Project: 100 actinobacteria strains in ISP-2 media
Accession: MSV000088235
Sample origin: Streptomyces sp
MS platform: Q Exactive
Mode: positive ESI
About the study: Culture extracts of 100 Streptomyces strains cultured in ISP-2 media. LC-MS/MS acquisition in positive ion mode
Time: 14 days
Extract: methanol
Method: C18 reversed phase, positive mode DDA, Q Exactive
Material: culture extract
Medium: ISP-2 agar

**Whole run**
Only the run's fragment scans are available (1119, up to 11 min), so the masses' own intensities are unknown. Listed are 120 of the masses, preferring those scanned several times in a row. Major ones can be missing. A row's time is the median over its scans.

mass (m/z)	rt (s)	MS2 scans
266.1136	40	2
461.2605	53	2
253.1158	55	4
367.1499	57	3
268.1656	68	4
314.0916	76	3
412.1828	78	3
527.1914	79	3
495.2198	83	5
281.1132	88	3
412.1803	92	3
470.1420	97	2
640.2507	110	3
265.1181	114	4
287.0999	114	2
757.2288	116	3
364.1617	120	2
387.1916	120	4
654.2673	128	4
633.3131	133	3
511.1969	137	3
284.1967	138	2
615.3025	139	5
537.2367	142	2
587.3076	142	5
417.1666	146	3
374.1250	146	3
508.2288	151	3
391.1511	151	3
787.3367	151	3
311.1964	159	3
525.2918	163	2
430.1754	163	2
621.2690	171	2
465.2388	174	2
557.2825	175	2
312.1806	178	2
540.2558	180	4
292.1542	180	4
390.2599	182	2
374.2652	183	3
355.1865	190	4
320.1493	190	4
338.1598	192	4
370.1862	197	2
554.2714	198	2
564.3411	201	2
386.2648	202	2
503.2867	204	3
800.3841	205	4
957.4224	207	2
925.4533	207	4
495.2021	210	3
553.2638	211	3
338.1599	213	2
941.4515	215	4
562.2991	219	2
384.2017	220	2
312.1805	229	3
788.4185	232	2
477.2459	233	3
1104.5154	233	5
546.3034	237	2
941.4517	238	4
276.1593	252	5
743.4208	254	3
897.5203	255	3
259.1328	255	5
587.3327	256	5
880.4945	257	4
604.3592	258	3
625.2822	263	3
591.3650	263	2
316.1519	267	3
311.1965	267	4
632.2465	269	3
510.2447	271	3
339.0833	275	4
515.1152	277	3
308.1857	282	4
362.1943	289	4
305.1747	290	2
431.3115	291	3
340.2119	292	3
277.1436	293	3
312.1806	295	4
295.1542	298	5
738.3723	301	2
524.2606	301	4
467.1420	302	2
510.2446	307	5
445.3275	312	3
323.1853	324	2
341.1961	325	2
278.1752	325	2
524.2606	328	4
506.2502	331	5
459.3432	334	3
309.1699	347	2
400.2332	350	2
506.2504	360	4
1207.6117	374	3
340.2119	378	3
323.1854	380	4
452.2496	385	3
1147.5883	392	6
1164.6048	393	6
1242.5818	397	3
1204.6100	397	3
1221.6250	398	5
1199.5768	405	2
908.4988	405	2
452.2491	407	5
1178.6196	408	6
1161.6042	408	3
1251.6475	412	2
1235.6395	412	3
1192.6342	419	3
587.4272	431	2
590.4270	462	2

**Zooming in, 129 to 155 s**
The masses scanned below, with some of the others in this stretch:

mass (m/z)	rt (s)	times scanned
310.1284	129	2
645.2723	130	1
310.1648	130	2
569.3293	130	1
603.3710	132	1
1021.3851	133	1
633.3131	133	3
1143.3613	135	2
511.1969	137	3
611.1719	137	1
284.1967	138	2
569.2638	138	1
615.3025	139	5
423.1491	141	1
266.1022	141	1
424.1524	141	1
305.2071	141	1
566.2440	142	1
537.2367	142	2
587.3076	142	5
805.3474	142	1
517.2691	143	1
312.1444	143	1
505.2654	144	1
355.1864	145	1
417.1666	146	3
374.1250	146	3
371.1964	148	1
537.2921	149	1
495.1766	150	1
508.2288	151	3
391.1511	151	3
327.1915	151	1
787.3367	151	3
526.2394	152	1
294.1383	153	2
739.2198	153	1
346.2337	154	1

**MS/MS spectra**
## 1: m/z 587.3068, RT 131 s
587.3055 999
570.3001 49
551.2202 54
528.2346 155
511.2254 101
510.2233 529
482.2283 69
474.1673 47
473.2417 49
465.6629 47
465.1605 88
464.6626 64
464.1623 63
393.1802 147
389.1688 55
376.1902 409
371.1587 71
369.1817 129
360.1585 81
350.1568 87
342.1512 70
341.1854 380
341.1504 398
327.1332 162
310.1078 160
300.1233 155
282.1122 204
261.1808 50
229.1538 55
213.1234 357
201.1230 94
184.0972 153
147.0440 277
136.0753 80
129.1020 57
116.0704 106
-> Ion formula probably C30H43N4O8+. A better scan would help confirm this.
Annotated peaks:
- m/z 587.3055 C30H43N4O8+ (precursor)
- m/z 528.2346 C27H34N3O8+ (C3H9N lost)
- m/z 510.2233 C27H32N3O7+
- m/z 482.2283 C26H32N3O6+
- m/z 393.1802 C23H25N2O4+
- m/z 376.1902 C24H26NO3+
- m/z 371.1587 C20H23N2O5+
- m/z 369.1817 C21H25N2O4+
- m/z 360.1585 C20H24O6+•
- m/z 350.1568 C13H24N3O8+
- m/z 341.1854 C20H25N2O3+
- m/z 341.1504 C19H21N2O4+
- m/z 327.1332 C18H19N2O4+
- m/z 310.1078 C18H16NO4+
- m/z 300.1233 C17H18NO4+
- m/z 282.1122 C17H16NO3+
- m/z 261.1808 C12H25N2O4+
- m/z 229.1538 C11H21N2O3+
- m/z 213.1234 C10H17N2O3+
- m/z 201.1230 C9H17N2O3+
- m/z 184.0972 C9H14NO3+
- m/z 147.0440 C9H7O2+
- m/z 136.0753 C8H10NO+
- m/z 129.1020 C6H13N2O+
- m/z 116.0704 C5H10NO2+

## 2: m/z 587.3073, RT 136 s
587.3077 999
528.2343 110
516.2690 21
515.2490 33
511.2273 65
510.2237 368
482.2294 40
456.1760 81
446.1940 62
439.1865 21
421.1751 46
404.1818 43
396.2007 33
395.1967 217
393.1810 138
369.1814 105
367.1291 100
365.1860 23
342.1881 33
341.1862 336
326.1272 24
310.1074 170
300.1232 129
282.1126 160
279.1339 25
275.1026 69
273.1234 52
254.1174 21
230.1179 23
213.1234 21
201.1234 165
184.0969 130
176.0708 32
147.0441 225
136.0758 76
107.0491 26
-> Composition C30H43N4O8+; not identified further.
Annotated peaks:
- m/z 587.3077 C30H43N4O8+ (precursor)
- m/z 528.2343 C27H34N3O8+ (C3H9N lost)
- m/z 516.2690 C27H38N3O7+ (C3H5NO lost)
- m/z 515.2490 C26H35N4O7+ (C4H8O lost)
- m/z 510.2237 C27H32N3O7+
- m/z 482.2294 C26H32N3O6+
- m/z 456.1760 C23H26N3O7+
- m/z 439.1865 C24H27N2O6+
- m/z 421.1751 C21H27NO8+•
- m/z 404.1818 C20H26N3O6+
- m/z 395.1967 C23H27N2O4+
- m/z 393.1810 C23H25N2O4+
- m/z 369.1814 C21H25N2O4+
- m/z 367.1291 C20H19N2O5+
- m/z 365.1860 C22H25N2O3+
- m/z 341.1862 C20H25N2O3+
- m/z 310.1074 C18H16NO4+
- m/z 300.1232 C17H18NO4+
- m/z 282.1126 C17H16NO3+
- m/z 279.1339 C14H19N2O4+
- m/z 275.1026 C14H15N2O4+
- m/z 273.1234 C15H17N2O3+
- m/z 254.1174 C16H16NO2+
- m/z 230.1179 C14H16NO2+
- m/z 213.1234 C10H17N2O3+
- m/z 201.1234 C9H17N2O3+
- m/z 184.0969 C9H14NO3+
- m/z 176.0708 C10H10NO2+
- m/z 147.0441 C9H7O2+
- m/z 136.0758 C8H10NO+
- m/z 107.0491 C7H7O+

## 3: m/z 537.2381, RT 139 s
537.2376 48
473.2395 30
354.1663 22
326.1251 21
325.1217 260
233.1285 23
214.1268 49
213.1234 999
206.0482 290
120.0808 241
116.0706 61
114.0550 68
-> Low-mass fragments fit 120.0808 C8H10N+, 116.0706 C5H10NO2+, 114.0550 C5H8NO2+. Ranked ion formulas (unconfirmed): C25H37N4O7S+ 0.08. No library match.

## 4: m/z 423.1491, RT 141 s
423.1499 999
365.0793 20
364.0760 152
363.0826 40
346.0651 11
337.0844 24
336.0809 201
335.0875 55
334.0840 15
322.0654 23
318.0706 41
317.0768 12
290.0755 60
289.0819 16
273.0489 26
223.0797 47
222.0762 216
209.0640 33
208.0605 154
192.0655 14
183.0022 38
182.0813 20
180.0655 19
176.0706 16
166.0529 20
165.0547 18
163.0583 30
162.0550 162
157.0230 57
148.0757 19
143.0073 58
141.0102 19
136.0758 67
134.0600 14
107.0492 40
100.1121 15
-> Ion formula probably C19H24FN4O4S+.
Annotated peaks:
- m/z 423.1499 C19H24FN4O4S+ (precursor)
- m/z 364.0760 C16H15FN3O4S+ (C3H9N lost)
- m/z 363.0826 C17H16FN2O4S+ (C2H8N2 lost)
- m/z 346.0651 C16H13FN3O3S+
- m/z 336.0809 C15H15FN3O3S+ (C4H9NO lost)
- m/z 335.0875 C16H16FN2O3S+ (C3H8N2O lost)
- m/z 334.0840 C15H16N3O4S+ (C4H8FN lost)
- m/z 322.0654 C14H13FN3O3S+
- m/z 318.0706 C15H13FN3O2S+
- m/z 317.0768 C16H14FN2O2S+
- m/z 289.0819 C15H14FN2OS+
- m/z 222.0762 C11H12NO4+
- m/z 208.0605 C10H10NO4+
- m/z 192.0655 C10H10NO3+
- m/z 182.0813 C9H12NO3+
- m/z 180.0655 C9H10NO3+
- m/z 176.0706 C10H10NO2+
- m/z 166.0529 C5H12NO3S+
- m/z 165.0547 C9H9O3+
- m/z 162.0550 C9H8NO2+
- m/z 157.0230 C6H6FN2S+
- m/z 148.0757 C9H10NO+
- m/z 143.0073 C5H4FN2S+
- m/z 141.0102 C5H2FN2O2+
- m/z 136.0758 C8H10NO+
- m/z 134.0600 C8H8NO+
- m/z 107.0492 C7H7O+
- m/z 100.1121 C6H14N+

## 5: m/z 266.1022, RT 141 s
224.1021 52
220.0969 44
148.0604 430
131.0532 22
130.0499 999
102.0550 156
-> [M+H]+ of C13H15NO5, probably N-Phenylacetylglutamic acid, O=C(O)CCC(NC(=O)Cc1ccccc1)C(=O)O. Class: Carboxylic acids and derivatives.
Possible structures for C13H15NO5 [M+H]+ (probability):
- N-Phenylacetylglutamic acid, O=C(O)CCC(NC(=O)Cc1ccccc1)C(=O)O, p=83%
- something else, p=17%
Annotated peaks:
- m/z 220.0969 C12H14NO3+ (CH2O2 lost)
- m/z 148.0604 C5H10NO4+ (*NC(CCC(=O)O)C(=O)O)
- m/z 130.0499 C5H8NO3+
- m/z 102.0550 C4H8NO2+

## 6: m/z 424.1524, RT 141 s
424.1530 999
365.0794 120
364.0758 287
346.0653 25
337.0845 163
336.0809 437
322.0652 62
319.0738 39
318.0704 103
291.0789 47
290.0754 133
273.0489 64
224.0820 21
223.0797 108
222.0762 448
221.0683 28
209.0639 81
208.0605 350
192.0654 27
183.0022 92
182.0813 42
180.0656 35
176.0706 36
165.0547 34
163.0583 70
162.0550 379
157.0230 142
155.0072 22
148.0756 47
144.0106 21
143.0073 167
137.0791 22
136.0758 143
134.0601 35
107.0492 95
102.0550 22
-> Low-mass fragments fit 136.0758 C8H10NO+, 107.0492 C7H7O+. No formula scored well. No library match.

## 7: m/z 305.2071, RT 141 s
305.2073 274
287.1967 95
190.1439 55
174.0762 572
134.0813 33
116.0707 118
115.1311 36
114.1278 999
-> C14H29N2O5+; most likely C14H28N2O5 as [M+H]+. No structure assigned. Class: Peptidomimetics.
Annotated peaks:
- m/z 305.2073 C14H29N2O5+ (precursor)
- m/z 287.1967 C14H27N2O4+ (H2O lost)
- m/z 190.1439 C9H20NO3+
- m/z 174.0762 C7H12NO4+
- m/z 116.0707 C5H10NO2+
- m/z 114.1278 C7H16N+

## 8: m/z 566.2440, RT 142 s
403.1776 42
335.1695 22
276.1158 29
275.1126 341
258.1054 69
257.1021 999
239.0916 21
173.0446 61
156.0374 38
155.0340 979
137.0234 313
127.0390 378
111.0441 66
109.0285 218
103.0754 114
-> C25H36N5O10+; most likely C25H35N5O10 as [M+H]+. No structure assigned. A better scan would help confirm this.
Annotated peaks:
- m/z 403.1776 C23H23N4O3+
- m/z 173.0446 C7H9O5+
- m/z 155.0340 C7H7O4+
- m/z 137.0234 C7H5O3+
- m/z 127.0390 C6H7O3+
- m/z 111.0441 C6H7O2+
- m/z 109.0285 C6H5O2+
- m/z 103.0754 C5H11O2+

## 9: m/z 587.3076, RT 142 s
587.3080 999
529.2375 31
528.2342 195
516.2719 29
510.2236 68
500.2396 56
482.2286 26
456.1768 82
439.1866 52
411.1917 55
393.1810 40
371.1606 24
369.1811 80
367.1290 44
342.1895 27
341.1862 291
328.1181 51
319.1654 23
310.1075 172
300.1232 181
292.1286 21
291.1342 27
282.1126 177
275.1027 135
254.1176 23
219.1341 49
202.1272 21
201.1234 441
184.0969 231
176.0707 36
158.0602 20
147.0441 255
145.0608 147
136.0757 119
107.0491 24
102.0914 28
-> Composition C30H43N4O8+; not identified further.
Annotated peaks:
- m/z 587.3080 C30H43N4O8+ (precursor)
- m/z 528.2342 C27H34N3O8+ (C3H9N lost)
- m/z 516.2719 C27H38N3O7+ (C3H5NO lost)
- m/z 510.2236 C27H32N3O7+
- m/z 500.2396 C26H34N3O7+ (C4H9NO lost)
- m/z 482.2286 C26H32N3O6+
- m/z 456.1768 C23H26N3O7+
- m/z 439.1866 C24H27N2O6+
- m/z 411.1917 C23H27N2O5+
- m/z 393.1810 C23H25N2O4+
- m/z 371.1606 C20H23N2O5+
- m/z 369.1811 C21H25N2O4+
- m/z 367.1290 C20H19N2O5+
- m/z 341.1862 C20H25N2O3+
- m/z 328.1181 C18H18NO5+
- m/z 319.1654 C17H23N2O4+
- m/z 310.1075 C18H16NO4+
- m/z 300.1232 C17H18NO4+
- m/z 292.1286 C14H18N3O4+
- m/z 291.1342 C15H19N2O4+
- m/z 282.1126 C17H16NO3+
- m/z 275.1027 C14H15N2O4+
- m/z 254.1176 C16H16NO2+
- m/z 219.1341 C9H19N2O4+
- m/z 201.1234 C9H17N2O3+
- m/z 184.0969 C9H14NO3+
- m/z 176.0707 C10H10NO2+
- m/z 158.0602 C10H8NO+
- m/z 147.0441 C9H7O2+
- m/z 145.0608 C5H9N2O3+
- m/z 136.0757 C8H10NO+
- m/z 107.0491 C7H7O+
- m/z 102.0914 C5H12NO+

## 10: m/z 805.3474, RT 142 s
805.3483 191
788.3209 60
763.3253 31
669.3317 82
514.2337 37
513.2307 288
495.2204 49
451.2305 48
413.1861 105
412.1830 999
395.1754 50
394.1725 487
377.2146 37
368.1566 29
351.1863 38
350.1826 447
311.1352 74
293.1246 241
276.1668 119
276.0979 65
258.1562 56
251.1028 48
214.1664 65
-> Tentatively Dibenarthin, CC(O)C(NC(=O)C(CCCNC(=N)N)NC(=O)c1cccc(O)c1O)C(=O)OC(C)C(NC(=O)C(CCCNC(=N)N)NC(=O)c1cccc(O)c1O)C(=O)O or a related isomer (C34H48N10O13, [M+H]+).
Possible structures for C34H48N10O13 [M+H]+ (probability):
- Dibenarthin, CC(O)C(NC(=O)C(CCCNC(=N)N)NC(=O)c1cccc(O)c1O)C(=O)OC(C)C(NC(=O)C(CCCNC(=N)N)NC(=O)c1cccc(O)c1O)C(=O)O, p=37%
- something else, p=63%
Annotated peaks:
- m/z 805.3483 C34H49N10O13+ (precursor)
- m/z 788.3209 C34H46N9O13+ (NH3 lost)
- m/z 258.1562 C10H20N5O3+
- m/z 214.1664 C9H20N5O+

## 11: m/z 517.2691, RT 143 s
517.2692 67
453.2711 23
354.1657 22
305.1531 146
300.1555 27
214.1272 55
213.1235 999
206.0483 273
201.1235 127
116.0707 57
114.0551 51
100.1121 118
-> Low-mass fragments fit 116.0707 C5H10NO2+, 114.0551 C5H8NO2+, 100.1121 C6H14N+. Ranked ion formulas (unconfirmed): C23H41N4O7S+ 0.12. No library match.

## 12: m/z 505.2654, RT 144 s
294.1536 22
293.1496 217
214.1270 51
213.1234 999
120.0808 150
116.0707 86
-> Ion formula probably C25H37N4O7+.
Possible structures for C25H36N4O7 [M+H]+ (probability):
- CC(C)(O)C(NC(=O)C(O)C(N)Cc1ccccc1)C(=O)N1CCCC1C(=O)N1CCCC1C(=O)O (in silico), p=6%
- CC(CO)C(NC(=O)C(O)C(N)Cc1ccccc1)C(=O)N1CCCC1C(=O)N1CCCC1C(=O)O (in silico), p=4%
- something else, p=90%
Annotated peaks:
- m/z 293.1496 C15H21N2O4+
- m/z 213.1234 C10H17N2O3+
- m/z 120.0808 C8H10N+
- m/z 116.0707 C5H10NO2+

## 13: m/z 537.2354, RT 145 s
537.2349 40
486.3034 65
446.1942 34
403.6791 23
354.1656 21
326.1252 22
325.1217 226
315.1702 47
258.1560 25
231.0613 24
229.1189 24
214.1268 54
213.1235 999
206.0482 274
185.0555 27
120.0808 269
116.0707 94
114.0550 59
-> Low-mass fragments fit 120.0808 C8H10N+, 116.0707 C5H10NO2+, 114.0550 C5H8NO2+. No formula scored well. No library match.

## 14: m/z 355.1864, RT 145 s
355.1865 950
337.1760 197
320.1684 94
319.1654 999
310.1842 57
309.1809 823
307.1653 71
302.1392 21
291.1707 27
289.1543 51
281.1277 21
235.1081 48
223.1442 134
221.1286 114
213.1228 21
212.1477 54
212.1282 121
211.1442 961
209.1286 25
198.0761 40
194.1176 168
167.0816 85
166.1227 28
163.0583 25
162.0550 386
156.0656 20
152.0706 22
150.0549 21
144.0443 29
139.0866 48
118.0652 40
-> Composition C17H27N2O6+; not identified further.
Annotated peaks:
- m/z 355.1865 C17H27N2O6+ (precursor)
- m/z 337.1760 C17H25N2O5+ (H2O lost)
- m/z 319.1654 C17H23N2O4+ (2 H2O lost)
- m/z 309.1809 C16H25N2O4+ (CH2O2 lost)
- m/z 307.1653 C16H23N2O4+ (CH4O2 lost)
- m/z 289.1543 C16H21N2O3+
- m/z 235.1081 C12H15N2O3+
- m/z 223.1442 C12H19N2O2+
- m/z 221.1286 C12H17N2O2+
- m/z 212.1282 C11H18NO3+
- m/z 211.1442 C11H19N2O2+
- m/z 198.0761 C9H12NO4+
- m/z 194.1176 C11H16NO2+
- m/z 167.0816 C8H11N2O2+
- m/z 162.0550 C9H8NO2+
- m/z 139.0866 C7H11N2O+
- m/z 118.0652 C8H8N+

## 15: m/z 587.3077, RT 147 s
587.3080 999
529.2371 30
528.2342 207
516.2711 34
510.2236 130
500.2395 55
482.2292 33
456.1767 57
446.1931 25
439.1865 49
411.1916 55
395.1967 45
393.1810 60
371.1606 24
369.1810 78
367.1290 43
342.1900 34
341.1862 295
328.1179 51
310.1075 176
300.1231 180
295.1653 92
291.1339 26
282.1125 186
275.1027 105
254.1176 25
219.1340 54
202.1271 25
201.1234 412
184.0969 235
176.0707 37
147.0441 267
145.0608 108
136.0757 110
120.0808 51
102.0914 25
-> Composition C30H43N4O8+; not identified further.
Annotated peaks:
- m/z 587.3080 C30H43N4O8+ (precursor)
- m/z 528.2342 C27H34N3O8+ (C3H9N lost)
- m/z 516.2711 C27H38N3O7+ (C3H5NO lost)
- m/z 510.2236 C27H32N3O7+
- m/z 500.2395 C26H34N3O7+ (C4H9NO lost)
- m/z 482.2292 C26H32N3O6+
- m/z 456.1767 C23H26N3O7+
- m/z 446.1931 C22H28N3O7+
- m/z 439.1865 C24H27N2O6+
- m/z 411.1916 C23H27N2O5+
- m/z 395.1967 C23H27N2O4+
- m/z 393.1810 C23H25N2O4+
- m/z 371.1606 C20H23N2O5+
- m/z 369.1810 C21H25N2O4+
- m/z 367.1290 C20H19N2O5+
- m/z 341.1862 C20H25N2O3+
- m/z 328.1179 C18H18NO5+
- m/z 310.1075 C18H16NO4+
- m/z 300.1231 C17H18NO4+
- m/z 295.1653 C15H23N2O4+
- m/z 291.1339 C15H19N2O4+
- m/z 282.1125 C17H16NO3+
- m/z 275.1027 C14H15N2O4+
- m/z 254.1176 C16H16NO2+
- m/z 219.1340 C9H19N2O4+
- m/z 201.1234 C9H17N2O3+
- m/z 184.0969 C9H14NO3+
- m/z 176.0707 C10H10NO2+
- m/z 147.0441 C9H7O2+
- m/z 145.0608 C5H9N2O3+
- m/z 136.0757 C8H10NO+
- m/z 120.0808 C8H10N+
- m/z 102.0914 C5H12NO+

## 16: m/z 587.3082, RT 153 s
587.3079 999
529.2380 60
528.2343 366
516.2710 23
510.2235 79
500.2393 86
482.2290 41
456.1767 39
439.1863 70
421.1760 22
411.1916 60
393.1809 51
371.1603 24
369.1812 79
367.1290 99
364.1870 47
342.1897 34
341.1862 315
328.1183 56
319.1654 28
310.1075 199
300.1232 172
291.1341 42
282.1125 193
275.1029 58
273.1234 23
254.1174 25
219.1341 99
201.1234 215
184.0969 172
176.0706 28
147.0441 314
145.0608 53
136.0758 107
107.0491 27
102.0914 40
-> Composition C30H43N4O8+; not identified further.
Annotated peaks:
- m/z 587.3079 C30H43N4O8+ (precursor)
- m/z 528.2343 C27H34N3O8+ (C3H9N lost)
- m/z 516.2710 C27H38N3O7+ (C3H5NO lost)
- m/z 510.2235 C27H32N3O7+
- m/z 500.2393 C26H34N3O7+ (C4H9NO lost)
- m/z 482.2290 C26H32N3O6+
- m/z 456.1767 C23H26N3O7+
- m/z 439.1863 C24H27N2O6+
- m/z 411.1916 C23H27N2O5+
- m/z 393.1809 C23H25N2O4+
- m/z 371.1603 C20H23N2O5+
- m/z 369.1812 C21H25N2O4+
- m/z 367.1290 C20H19N2O5+
- m/z 364.1870 C18H26N3O5+
- m/z 341.1862 C20H25N2O3+
- m/z 328.1183 C18H18NO5+
- m/z 319.1654 C17H23N2O4+
- m/z 310.1075 C18H16NO4+
- m/z 300.1232 C17H18NO4+
- m/z 291.1341 C15H19N2O4+
- m/z 282.1125 C17H16NO3+
- m/z 275.1029 C14H15N2O4+
- m/z 273.1234 C15H17N2O3+
- m/z 254.1174 C16H16NO2+
- m/z 219.1341 C9H19N2O4+
- m/z 201.1234 C9H17N2O3+
- m/z 184.0969 C9H14NO3+
- m/z 176.0706 C10H10NO2+
- m/z 147.0441 C9H7O2+
- m/z 145.0608 C5H9N2O3+
- m/z 136.0758 C8H10NO+
- m/z 107.0491 C7H7O+
- m/z 102.0914 C5H12NO+

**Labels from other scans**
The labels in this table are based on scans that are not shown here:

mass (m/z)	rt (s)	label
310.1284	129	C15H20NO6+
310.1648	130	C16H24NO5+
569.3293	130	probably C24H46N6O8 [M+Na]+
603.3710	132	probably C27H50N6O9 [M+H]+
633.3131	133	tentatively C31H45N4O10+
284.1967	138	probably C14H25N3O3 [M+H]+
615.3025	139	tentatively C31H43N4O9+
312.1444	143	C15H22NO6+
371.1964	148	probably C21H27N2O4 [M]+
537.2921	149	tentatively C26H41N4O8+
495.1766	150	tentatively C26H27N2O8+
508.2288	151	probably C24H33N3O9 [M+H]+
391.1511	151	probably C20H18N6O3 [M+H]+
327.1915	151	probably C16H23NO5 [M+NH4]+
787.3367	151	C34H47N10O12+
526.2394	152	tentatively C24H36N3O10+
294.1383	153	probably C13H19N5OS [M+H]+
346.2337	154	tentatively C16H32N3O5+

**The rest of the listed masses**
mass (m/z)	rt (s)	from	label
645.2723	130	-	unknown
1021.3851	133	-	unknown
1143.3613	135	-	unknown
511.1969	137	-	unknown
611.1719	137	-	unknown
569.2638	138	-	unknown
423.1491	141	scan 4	tentatively C19H24FN4O4S+
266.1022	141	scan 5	likely N-Phenylacetylglutamic acid, C13H15NO5 [M+H]+
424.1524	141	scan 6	unknown
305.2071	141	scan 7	probably C14H28N2O5 [M+H]+
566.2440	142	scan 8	probably C25H35N5O10 [M+H]+
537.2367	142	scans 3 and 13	unknown
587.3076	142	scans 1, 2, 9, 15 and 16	tentatively C30H43N4O8+
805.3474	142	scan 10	tentatively Dibenarthin or an isomer, C34H48N10O13 [M+H]+
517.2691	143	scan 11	unknown
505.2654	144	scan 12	tentatively C25H37N4O7+
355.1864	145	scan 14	C17H27N2O6+
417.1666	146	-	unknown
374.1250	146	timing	probably [M+H-NH3]+ of the molecule that gives 391.1511 (C20H18N6O3)
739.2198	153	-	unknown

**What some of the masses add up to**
- At 151 s, 2 masses probably come from one molecule, C20H18N6O3: 391.1511 [M+H]+ and 374.1250 [M+H-NH3]+.